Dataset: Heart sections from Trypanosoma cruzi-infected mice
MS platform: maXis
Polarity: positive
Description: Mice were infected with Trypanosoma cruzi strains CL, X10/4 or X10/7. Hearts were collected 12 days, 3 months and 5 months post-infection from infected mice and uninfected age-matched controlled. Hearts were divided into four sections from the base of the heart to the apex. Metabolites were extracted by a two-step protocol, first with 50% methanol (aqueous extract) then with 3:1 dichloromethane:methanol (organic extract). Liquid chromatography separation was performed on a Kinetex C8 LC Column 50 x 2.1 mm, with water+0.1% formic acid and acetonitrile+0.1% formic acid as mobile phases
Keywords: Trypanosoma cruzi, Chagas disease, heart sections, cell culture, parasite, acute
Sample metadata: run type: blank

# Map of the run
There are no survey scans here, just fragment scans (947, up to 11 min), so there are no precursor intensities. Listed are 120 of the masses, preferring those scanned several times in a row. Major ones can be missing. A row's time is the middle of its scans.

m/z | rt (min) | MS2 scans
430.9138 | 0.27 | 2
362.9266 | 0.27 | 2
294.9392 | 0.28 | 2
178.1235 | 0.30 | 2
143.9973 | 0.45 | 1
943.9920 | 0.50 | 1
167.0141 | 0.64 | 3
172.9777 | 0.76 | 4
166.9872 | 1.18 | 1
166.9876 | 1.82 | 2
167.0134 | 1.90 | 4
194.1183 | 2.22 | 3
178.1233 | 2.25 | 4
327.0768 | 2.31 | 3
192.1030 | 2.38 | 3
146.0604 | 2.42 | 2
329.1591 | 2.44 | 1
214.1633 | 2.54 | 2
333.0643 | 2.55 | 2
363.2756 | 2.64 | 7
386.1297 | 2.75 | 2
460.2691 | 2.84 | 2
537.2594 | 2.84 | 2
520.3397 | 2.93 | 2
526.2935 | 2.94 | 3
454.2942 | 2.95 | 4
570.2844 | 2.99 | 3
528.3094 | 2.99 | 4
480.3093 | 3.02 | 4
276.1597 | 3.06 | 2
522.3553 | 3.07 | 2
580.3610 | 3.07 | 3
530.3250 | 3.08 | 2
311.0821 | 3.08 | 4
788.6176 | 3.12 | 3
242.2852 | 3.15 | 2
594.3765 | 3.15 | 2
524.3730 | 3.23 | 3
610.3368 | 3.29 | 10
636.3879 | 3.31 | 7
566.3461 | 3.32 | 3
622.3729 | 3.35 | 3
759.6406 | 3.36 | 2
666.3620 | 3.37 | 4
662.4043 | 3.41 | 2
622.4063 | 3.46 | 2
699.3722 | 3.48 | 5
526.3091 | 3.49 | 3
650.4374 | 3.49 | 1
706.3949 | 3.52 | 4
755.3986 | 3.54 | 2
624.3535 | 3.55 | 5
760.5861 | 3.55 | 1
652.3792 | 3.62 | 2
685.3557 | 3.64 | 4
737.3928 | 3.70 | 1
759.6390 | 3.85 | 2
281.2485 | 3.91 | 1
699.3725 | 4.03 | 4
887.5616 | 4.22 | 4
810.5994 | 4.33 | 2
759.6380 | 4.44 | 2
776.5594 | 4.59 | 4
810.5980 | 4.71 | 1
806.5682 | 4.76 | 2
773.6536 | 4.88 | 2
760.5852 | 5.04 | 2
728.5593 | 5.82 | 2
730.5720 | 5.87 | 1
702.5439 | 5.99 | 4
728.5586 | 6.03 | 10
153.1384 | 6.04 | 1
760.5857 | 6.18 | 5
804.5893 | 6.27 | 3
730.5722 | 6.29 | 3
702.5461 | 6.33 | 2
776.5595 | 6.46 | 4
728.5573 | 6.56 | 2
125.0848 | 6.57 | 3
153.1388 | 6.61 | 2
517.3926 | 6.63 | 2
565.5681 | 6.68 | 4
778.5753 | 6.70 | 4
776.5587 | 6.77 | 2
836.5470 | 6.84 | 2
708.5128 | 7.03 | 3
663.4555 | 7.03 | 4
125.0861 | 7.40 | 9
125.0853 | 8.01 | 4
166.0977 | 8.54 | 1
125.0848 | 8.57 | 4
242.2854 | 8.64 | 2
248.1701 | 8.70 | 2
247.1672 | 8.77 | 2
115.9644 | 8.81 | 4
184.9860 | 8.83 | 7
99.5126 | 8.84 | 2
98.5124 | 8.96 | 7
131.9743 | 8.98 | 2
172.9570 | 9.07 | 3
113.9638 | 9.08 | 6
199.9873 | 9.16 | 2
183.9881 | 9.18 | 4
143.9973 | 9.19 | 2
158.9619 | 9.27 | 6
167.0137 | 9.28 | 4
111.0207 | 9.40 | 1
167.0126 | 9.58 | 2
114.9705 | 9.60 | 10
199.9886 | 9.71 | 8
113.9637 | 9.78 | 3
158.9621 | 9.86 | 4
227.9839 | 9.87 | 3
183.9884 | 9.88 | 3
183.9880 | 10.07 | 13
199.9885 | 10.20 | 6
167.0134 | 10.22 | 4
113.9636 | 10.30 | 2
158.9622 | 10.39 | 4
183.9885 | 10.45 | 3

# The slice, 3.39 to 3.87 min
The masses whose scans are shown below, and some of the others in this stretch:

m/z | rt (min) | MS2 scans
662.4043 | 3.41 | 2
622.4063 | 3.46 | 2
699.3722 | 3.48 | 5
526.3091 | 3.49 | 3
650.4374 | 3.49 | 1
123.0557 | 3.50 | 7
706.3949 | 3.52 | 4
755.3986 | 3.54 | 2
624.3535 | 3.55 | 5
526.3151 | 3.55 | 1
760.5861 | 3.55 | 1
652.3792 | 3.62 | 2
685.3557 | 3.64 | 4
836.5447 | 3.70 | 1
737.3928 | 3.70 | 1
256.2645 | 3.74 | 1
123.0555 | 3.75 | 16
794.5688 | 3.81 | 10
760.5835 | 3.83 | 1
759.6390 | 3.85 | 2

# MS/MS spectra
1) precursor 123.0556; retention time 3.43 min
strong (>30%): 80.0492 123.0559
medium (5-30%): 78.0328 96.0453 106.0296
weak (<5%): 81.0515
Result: Best structure, with high confidence: Nicotinamide, NC(=O)c1cccnc1 (C6H6N2O, [M+H]+). Class: Pyridines and derivatives.
Peaks: 78.0328 C5H4N+ (CH3NO lost); 80.0492 C5H6N+ (HNCO lost); 96.0453 C5H6NO+ (HCN lost); 106.0296 C6H4NO+ (NH3 lost); 123.0559 C6H7N2O+ precursor
Chance of each structure for C6H6N2O [M+H]+: Nicotinamide, NC(=O)c1cccnc1: 90%; something else: 10%

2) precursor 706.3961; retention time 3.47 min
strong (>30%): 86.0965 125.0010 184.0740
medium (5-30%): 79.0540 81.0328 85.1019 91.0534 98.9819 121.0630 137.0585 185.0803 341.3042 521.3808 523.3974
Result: Ion C34H61NO12P+, likely [M+H]+ of C34H60NO12P; structure open. Class: Glycerophospholipids.
Peaks: 79.0540 C6H7+; 81.0328 C5H5O+; 85.1019 C6H13+; 86.0965 C5H12N+; 91.0534 C7H7+; 137.0585 C8H9O2+; 341.3042 C21H41O3+; 521.3808 C31H53O6+; 523.3974 C31H55O6+

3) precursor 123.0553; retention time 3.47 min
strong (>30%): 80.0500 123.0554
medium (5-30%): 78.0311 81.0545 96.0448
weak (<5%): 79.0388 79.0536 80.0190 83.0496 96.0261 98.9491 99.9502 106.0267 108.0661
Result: [M+H]+ of C6H6N2O, probably Nicotinamide, NC(=O)c1cccnc1. Class: Pyridines and derivatives. This scan alone may not settle the call.
Peaks: 80.0500 C5H6N+ (HNCO lost); 83.0496 C5H7O+ (CN2 lost); 96.0448 C5H6NO+ (HCN lost); 123.0554 C6H7N2O+ precursor
Chance of each structure for C6H6N2O [M+H]+: Nicotinamide, NC(=O)c1cccnc1: 82%; Isonicotinamide, NC(=O)c1ccncc1: 5%; something else: 13%

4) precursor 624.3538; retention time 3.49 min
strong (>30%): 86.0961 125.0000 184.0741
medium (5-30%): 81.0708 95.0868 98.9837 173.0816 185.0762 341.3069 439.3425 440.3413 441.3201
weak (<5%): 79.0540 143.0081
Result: Tentatively the lipid PS 23:1;O (C29H54NO11P, [M+H]+).
Peaks: 79.0540 C6H7+; 81.0708 C6H9+; 86.0961 C5H12N+; 95.0868 C7H11+; 98.9837 H4O4P+; 173.0816 C8H13O4+; 341.3069 C21H41O3+; 439.3425 C26H47O5+; 441.3201 C25H45O6+

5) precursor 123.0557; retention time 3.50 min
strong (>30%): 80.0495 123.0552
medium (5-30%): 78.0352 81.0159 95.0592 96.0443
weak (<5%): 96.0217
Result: [M+H]+ of C6H6N2O, probably Nicotinamide, NC(=O)c1cccnc1. Class: Pyridines and derivatives.
Peaks: 78.0352 C5H4N+ (CH3NO lost); 80.0495 C5H6N+ (HNCO lost); 95.0592 C5H7N2+ (CO lost); 96.0443 C5H6NO+ (HCN lost); 123.0552 C6H7N2O+ precursor
Chance of each structure for C6H6N2O [M+H]+: Nicotinamide, NC(=O)c1cccnc1: 88%; something else: 12%

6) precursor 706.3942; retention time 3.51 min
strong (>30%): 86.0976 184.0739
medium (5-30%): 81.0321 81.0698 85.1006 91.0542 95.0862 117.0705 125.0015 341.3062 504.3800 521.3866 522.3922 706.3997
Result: Ion C34H61NO12P+, likely [M+H]+ of C34H60NO12P; structure open. Class: Glycerophospholipids.
Peaks: 81.0321 C5H5O+; 81.0698 C6H9+; 85.1006 C6H13+; 86.0976 C5H12N+; 91.0542 C7H7+; 95.0862 C7H11+; 117.0705 C9H9+; 341.3062 C21H41O3+; 504.3800 C27H55NO5P+; 521.3866 C31H53O6+; 706.3997 C34H61NO12P+ precursor

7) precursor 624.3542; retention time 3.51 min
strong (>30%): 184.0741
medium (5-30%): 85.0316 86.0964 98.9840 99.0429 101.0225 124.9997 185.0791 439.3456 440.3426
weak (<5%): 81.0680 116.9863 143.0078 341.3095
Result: Tentatively the lipid PS 23:1;O (C29H54NO11P, [M+H]+).
Peaks: 86.0964 C5H12N+; 98.9840 H4O4P+; 99.0429 C5H7O2+; 101.0225 C4H5O3+; 439.3456 C26H47O5+

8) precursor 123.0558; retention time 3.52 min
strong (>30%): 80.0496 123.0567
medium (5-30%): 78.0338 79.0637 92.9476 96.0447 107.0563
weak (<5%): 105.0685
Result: [M+H]+ of C6H6N2O, probably Nicotinamide, NC(=O)c1cccnc1. Class: Pyridines and derivatives.
Peaks: 78.0338 C5H4N+ (CH3NO lost); 80.0496 C5H6N+ (HNCO lost); 96.0447 C5H6NO+ (HCN lost); 123.0567 C6H7N2O+ precursor
Chance of each structure for C6H6N2O [M+H]+: Nicotinamide, NC(=O)c1cccnc1: 87%; something else: 13%

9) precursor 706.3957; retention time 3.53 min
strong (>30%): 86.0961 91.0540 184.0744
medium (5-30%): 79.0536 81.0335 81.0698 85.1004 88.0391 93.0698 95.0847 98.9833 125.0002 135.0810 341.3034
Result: Ion C34H61NO12P+, likely [M+H]+ of C34H60NO12P; structure open. Class: Glycerophospholipids.
Peaks: 79.0536 C6H7+; 81.0335 C5H5O+; 81.0698 C6H9+; 85.1004 C6H13+; 86.0961 C5H12N+; 88.0391 C3H6NO2+; 91.0540 C7H7+; 93.0698 C7H9+; 95.0847 C7H11+; 98.9833 H4O4P+; 135.0810 C9H11O+; 341.3034 C21H41O3+

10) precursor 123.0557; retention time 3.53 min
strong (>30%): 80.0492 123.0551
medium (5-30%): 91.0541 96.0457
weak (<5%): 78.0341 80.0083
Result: [M+H]+ of C6H6N2O, probably Nicotinamide, NC(=O)c1cccnc1. Class: Pyridines and derivatives.
Peaks: 78.0341 C5H4N+ (CH3NO lost); 80.0492 C5H6N+ (HNCO lost); 96.0457 C5H6NO+ (HCN lost); 123.0551 C6H7N2O+ precursor
Chance of each structure for C6H6N2O [M+H]+: Nicotinamide, NC(=O)c1cccnc1: 88%; something else: 12%

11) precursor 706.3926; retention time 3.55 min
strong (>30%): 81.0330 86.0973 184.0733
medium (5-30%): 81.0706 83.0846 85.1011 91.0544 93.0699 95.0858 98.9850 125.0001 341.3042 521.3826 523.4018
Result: Ion C34H61NO12P+, likely [M+H]+ of C34H60NO12P; structure open. Class: Glycerophospholipids.
Peaks: 81.0330 C5H5O+; 81.0706 C6H9+; 83.0846 C6H11+; 85.1011 C6H13+; 86.0973 C5H12N+; 91.0544 C7H7+; 93.0699 C7H9+; 95.0858 C7H11+; 98.9850 H4O4P+; 341.3042 C21H41O3+; 521.3826 C31H53O6+; 523.4018 C31H55O6+

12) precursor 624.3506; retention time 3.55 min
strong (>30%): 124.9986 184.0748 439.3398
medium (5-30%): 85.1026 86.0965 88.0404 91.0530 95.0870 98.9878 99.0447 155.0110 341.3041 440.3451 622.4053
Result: Tentatively the lipid PS 23:1;O (C29H54NO11P, [M+H]+).
Peaks: 85.1026 C6H13+; 86.0965 C5H12N+; 88.0404 C3H6NO2+; 91.0530 C7H7+; 99.0447 C5H7O2+; 155.0110 C3H8O5P+; 341.3041 C21H41O3+; 439.3398 C26H47O5+

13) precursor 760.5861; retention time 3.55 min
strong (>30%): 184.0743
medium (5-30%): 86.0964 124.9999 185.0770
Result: Fragments are those of a phosphatidylcholine. Mass fits PC 34:1, C42H82NO8P, as [M+H]+. Only the total of carbons and double bonds is known.
Peaks: 86.0964 C5H12N+

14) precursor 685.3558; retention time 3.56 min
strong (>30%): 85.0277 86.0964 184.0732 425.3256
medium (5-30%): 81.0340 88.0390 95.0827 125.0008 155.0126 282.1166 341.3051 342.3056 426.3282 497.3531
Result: Small ions: 88.0390 C3H6NO2+, 86.0964 C5H12N+. No confident formula. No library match.

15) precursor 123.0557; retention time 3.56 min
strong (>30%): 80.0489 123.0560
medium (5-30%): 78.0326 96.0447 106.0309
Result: Best structure, with high confidence: Nicotinamide, NC(=O)c1cccnc1 (C6H6N2O, [M+H]+). Class: Pyridines and derivatives.
Peaks: 78.0326 C5H4N+ (CH3NO lost); 80.0489 C5H6N+ (HNCO lost); 96.0447 C5H6NO+ (HCN lost); 123.0560 C6H7N2O+ precursor
Chance of each structure for C6H6N2O [M+H]+: Nicotinamide, NC(=O)c1cccnc1: 90%; something else: 10%

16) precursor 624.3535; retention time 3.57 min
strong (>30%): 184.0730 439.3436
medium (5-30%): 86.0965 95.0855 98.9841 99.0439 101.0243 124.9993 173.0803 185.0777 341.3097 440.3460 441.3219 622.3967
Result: Tentatively the lipid PS 23:1;O (C29H54NO11P, [M+H]+).
Peaks: 86.0965 C5H12N+; 95.0855 C7H11+; 98.9841 H4O4P+; 99.0439 C5H7O2+; 101.0243 C4H5O3+; 173.0803 C8H13O4+; 439.3436 C26H47O5+; 441.3219 C25H45O6+

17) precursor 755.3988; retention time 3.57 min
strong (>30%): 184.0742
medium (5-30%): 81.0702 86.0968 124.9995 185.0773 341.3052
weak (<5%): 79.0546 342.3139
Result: Small ions: 86.0968 C5H12N+, 81.0702 C6H9+. No confident formula. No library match.

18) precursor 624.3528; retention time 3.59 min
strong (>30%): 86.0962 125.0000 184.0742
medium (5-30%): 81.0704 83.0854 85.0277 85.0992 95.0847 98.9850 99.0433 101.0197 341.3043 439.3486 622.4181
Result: Tentatively the lipid PS 23:1;O (C29H54NO11P, [M+H]+).
Peaks: 81.0704 C6H9+; 83.0854 C6H11+; 85.0277 C4H5O2+; 86.0962 C5H12N+; 95.0847 C7H11+; 98.9850 H4O4P+; 99.0433 C5H7O2+; 341.3043 C21H41O3+

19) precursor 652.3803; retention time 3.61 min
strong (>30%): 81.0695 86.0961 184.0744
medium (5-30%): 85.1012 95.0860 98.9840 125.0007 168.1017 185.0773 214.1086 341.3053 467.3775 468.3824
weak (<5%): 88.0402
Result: Tentatively the lipid PS 25:1;O (C31H58NO11P, [M+H]+).
Peaks: 81.0695 C6H9+; 85.1012 C6H13+; 86.0961 C5H12N+; 88.0402 C3H6NO2+; 95.0860 C7H11+; 98.9840 H4O4P+; 168.1017 C9H14NO2+; 214.1086 C10H16NO4+; 341.3053 C21H41O3+

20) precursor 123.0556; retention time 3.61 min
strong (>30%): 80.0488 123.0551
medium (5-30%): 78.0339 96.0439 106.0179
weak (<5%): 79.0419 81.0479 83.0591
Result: [M+H]+ of C6H6N2O, probably Nicotinamide, NC(=O)c1cccnc1. Class: Pyridines and derivatives.
Peaks: 78.0339 C5H4N+ (CH3NO lost); 80.0488 C5H6N+ (HNCO lost); 96.0439 C5H6NO+ (HCN lost); 123.0551 C6H7N2O+ precursor
Chance of each structure for C6H6N2O [M+H]+: Nicotinamide, NC(=O)c1cccnc1: 88%; something else: 12%

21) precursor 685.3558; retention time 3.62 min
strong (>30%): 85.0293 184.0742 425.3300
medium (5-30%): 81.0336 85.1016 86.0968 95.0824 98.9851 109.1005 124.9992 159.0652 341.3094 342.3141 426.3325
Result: Small ions: 86.0968 C5H12N+, 85.1016 C6H13+, 85.0293 C4H5O2+. No confident formula. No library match.

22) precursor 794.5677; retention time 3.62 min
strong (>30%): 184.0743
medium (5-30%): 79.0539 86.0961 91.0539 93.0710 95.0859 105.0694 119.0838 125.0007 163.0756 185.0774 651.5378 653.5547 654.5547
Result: The ion is C45H81NO8P+. Class: Glycerophospholipids.
Peaks: 79.0539 C6H7+; 86.0961 C5H12N+; 91.0539 C7H7+; 93.0710 C7H9+; 95.0859 C7H11+; 105.0694 C8H9+; 163.0756 C10H11O2+; 653.5547 C43H73O4+; 654.5547 C39H77NO4P+

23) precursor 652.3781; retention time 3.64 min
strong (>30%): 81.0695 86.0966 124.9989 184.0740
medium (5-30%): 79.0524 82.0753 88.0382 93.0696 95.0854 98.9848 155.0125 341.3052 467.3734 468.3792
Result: Tentatively the lipid PS 25:1;O (C31H58NO11P, [M+H]+). This scan alone may not settle the call.
Peaks: 81.0695 C6H9+; 86.0966 C5H12N+; 88.0382 C3H6NO2+; 93.0696 C7H9+; 95.0854 C7H11+; 98.9848 H4O4P+; 341.3052 C21H41O3+; 467.3734 C28H51O5+; 468.3792 C24H55NO5P+

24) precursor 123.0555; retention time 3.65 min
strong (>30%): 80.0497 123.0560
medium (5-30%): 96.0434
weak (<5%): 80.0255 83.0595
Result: [M+H]+ of C6H6N2O, probably Nicotinamide, NC(=O)c1cccnc1. Class: Pyridines and derivatives.
Peaks: 80.0497 C5H6N+ (HNCO lost); 96.0434 C5H6NO+ (HCN lost); 123.0560 C6H7N2O+ precursor
Chance of each structure for C6H6N2O [M+H]+: Nicotinamide, NC(=O)c1cccnc1: 89%; Isonicotinamide, NC(=O)c1ccncc1: 6%; something else: 5%

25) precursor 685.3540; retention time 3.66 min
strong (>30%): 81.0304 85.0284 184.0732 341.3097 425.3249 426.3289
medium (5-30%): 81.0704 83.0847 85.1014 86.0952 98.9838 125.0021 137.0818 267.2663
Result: Small ions: 86.0952 C5H12N+, 85.1014 C6H13+, 85.0284 C4H5O2+, 83.0847 C6H11+, 81.0704 C6H9+. No confident formula. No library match.

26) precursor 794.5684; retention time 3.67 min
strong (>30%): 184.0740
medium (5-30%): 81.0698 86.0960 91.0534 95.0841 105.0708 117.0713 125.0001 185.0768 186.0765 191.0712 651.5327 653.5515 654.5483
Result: The ion is C45H81NO8P+. Class: Glycerophospholipids.
Peaks: 81.0698 C6H9+; 86.0960 C5H12N+; 91.0534 C7H7+; 95.0841 C7H11+; 105.0708 C8H9+; 117.0713 C9H9+; 191.0712 C11H11O3+; 653.5515 C43H73O4+

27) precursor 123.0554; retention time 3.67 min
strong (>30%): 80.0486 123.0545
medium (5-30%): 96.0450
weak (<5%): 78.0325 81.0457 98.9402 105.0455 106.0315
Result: [M+H]+ of C6H6N2O, probably Nicotinamide, NC(=O)c1cccnc1. Class: Pyridines and derivatives.
Peaks: 78.0325 C5H4N+ (CH3NO lost); 80.0486 C5H6N+ (HNCO lost); 81.0457 C4H5N2+ (C2H2O lost); 96.0450 C5H6NO+ (HCN lost); 105.0455 C6H5N2+ (H2O lost); 123.0545 C6H7N2O+ precursor
Chance of each structure for C6H6N2O [M+H]+: Nicotinamide, NC(=O)c1cccnc1: 89%; something else: 11%

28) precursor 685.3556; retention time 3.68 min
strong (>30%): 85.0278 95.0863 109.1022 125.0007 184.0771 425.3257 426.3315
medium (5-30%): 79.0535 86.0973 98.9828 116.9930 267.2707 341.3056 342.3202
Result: Small ions: 109.1022 C8H13+, 95.0863 C7H11+, 86.0973 C5H12N+. No confident formula. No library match.

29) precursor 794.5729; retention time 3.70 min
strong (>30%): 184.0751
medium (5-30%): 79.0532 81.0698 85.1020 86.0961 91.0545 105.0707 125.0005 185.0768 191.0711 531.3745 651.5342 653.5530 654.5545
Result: The ion is C45H81NO8P+. Class: Glycerophospholipids.
Peaks: 79.0532 C6H7+; 81.0698 C6H9+; 85.1020 C6H13+; 86.0961 C5H12N+; 91.0545 C7H7+; 105.0707 C8H9+; 191.0711 C11H11O3+; 653.5530 C43H73O4+; 654.5545 C39H77NO4P+

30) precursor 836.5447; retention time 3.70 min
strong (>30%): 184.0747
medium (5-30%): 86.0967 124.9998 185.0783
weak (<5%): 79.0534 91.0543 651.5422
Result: Tentatively the lipid PS 40:6 (C46H78NO10P, [M+H]+). This scan alone may not settle the call.
Peaks: 86.0967 C5H12N+

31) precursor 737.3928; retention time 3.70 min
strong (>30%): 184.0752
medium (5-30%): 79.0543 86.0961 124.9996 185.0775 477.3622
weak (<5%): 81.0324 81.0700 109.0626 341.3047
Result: Small ions: 86.0961 C5H12N+, 79.0543 C6H7+. No confident formula. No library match.

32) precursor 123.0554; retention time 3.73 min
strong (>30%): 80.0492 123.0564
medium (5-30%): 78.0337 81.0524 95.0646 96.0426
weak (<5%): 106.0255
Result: Best structure, with high confidence: Nicotinamide, NC(=O)c1cccnc1 (C6H6N2O, [M+H]+). Class: Pyridines and derivatives.
Peaks: 78.0337 C5H4N+ (CH3NO lost); 80.0492 C5H6N+ (HNCO lost); 123.0564 C6H7N2O+ precursor
Chance of each structure for C6H6N2O [M+H]+: Nicotinamide, NC(=O)c1cccnc1: 90%; something else: 10%

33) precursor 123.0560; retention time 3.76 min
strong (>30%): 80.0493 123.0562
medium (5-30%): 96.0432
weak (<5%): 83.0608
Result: Best structure, with high confidence: Nicotinamide, NC(=O)c1cccnc1 (C6H6N2O, [M+H]+). Class: Pyridines and derivatives.
Peaks: 80.0493 C5H6N+ (HNCO lost); 96.0432 C5H6NO+ (HCN lost); 123.0562 C6H7N2O+ precursor
Chance of each structure for C6H6N2O [M+H]+: Nicotinamide, NC(=O)c1cccnc1: 90%; something else: 10%

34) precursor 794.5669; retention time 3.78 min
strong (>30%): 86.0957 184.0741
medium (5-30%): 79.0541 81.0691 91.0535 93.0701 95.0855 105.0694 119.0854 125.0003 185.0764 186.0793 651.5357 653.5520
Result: The ion is C45H81NO8P+. Class: Glycerophospholipids.
Peaks: 79.0541 C6H7+; 81.0691 C6H9+; 86.0957 C5H12N+; 91.0535 C7H7+; 93.0701 C7H9+; 95.0855 C7H11+; 105.0694 C8H9+; 119.0854 C9H11+; 653.5520 C43H73O4+

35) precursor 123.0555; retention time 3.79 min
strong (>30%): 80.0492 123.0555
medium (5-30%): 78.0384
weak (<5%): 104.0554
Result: Ion C6H7N2O+, likely [M+H]+ of C6H6N2O; structure open.
Peaks: 80.0492 C5H6N+ (HNCO lost); 123.0555 C6H7N2O+ precursor
Chance of each structure for C6H6N2O [M+H]+: Nicotinamide, NC(=O)c1cccnc1: 48%; Isonicotinamide, NC(=O)c1ccncc1: 12%; something else: 40%

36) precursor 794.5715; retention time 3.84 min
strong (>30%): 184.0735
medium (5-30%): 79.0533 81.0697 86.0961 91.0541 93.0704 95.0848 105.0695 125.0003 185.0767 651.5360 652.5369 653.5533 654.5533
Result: The ion is C45H81NO8P+. Class: Glycerophospholipids.
Peaks: 79.0533 C6H7+; 81.0697 C6H9+; 86.0961 C5H12N+; 91.0541 C7H7+; 93.0704 C7H9+; 95.0848 C7H11+; 105.0695 C8H9+; 653.5533 C43H73O4+; 654.5533 C39H77NO4P+

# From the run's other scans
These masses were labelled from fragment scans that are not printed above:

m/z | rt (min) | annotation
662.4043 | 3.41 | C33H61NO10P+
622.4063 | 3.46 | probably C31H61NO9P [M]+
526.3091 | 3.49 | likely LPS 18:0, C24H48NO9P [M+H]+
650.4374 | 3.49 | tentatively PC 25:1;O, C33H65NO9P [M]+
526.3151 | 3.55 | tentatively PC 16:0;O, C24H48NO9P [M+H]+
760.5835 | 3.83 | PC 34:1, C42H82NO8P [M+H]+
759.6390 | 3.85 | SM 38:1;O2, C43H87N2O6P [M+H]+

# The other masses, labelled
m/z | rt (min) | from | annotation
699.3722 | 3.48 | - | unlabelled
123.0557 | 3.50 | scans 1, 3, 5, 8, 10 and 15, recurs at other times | Nicotinamide, C6H6N2O [M+H]+ (perhaps background, or a peak's tail)
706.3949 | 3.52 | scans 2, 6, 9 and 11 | probably C34H60NO12P [M+H]+
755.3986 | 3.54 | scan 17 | unlabelled
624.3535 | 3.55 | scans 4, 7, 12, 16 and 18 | tentatively PS 23:1;O, C29H54NO11P [M+H]+
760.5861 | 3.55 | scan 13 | PC 34:1, C42H82NO8P [M+H]+
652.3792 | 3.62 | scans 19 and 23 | tentatively PS 25:1;O, C31H58NO11P [M+H]+
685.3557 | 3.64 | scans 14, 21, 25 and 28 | unlabelled
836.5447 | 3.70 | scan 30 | tentatively PS 40:6, C46H78NO10P [M+H]+
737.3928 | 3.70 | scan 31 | unlabelled
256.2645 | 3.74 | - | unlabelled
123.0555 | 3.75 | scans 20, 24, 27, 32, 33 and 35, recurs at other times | likely Nicotinamide, C6H6N2O [M+H]+ (perhaps background, or a peak's tail)
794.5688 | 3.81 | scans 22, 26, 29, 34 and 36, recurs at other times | C45H81NO8P+ (perhaps background, or a peak's tail)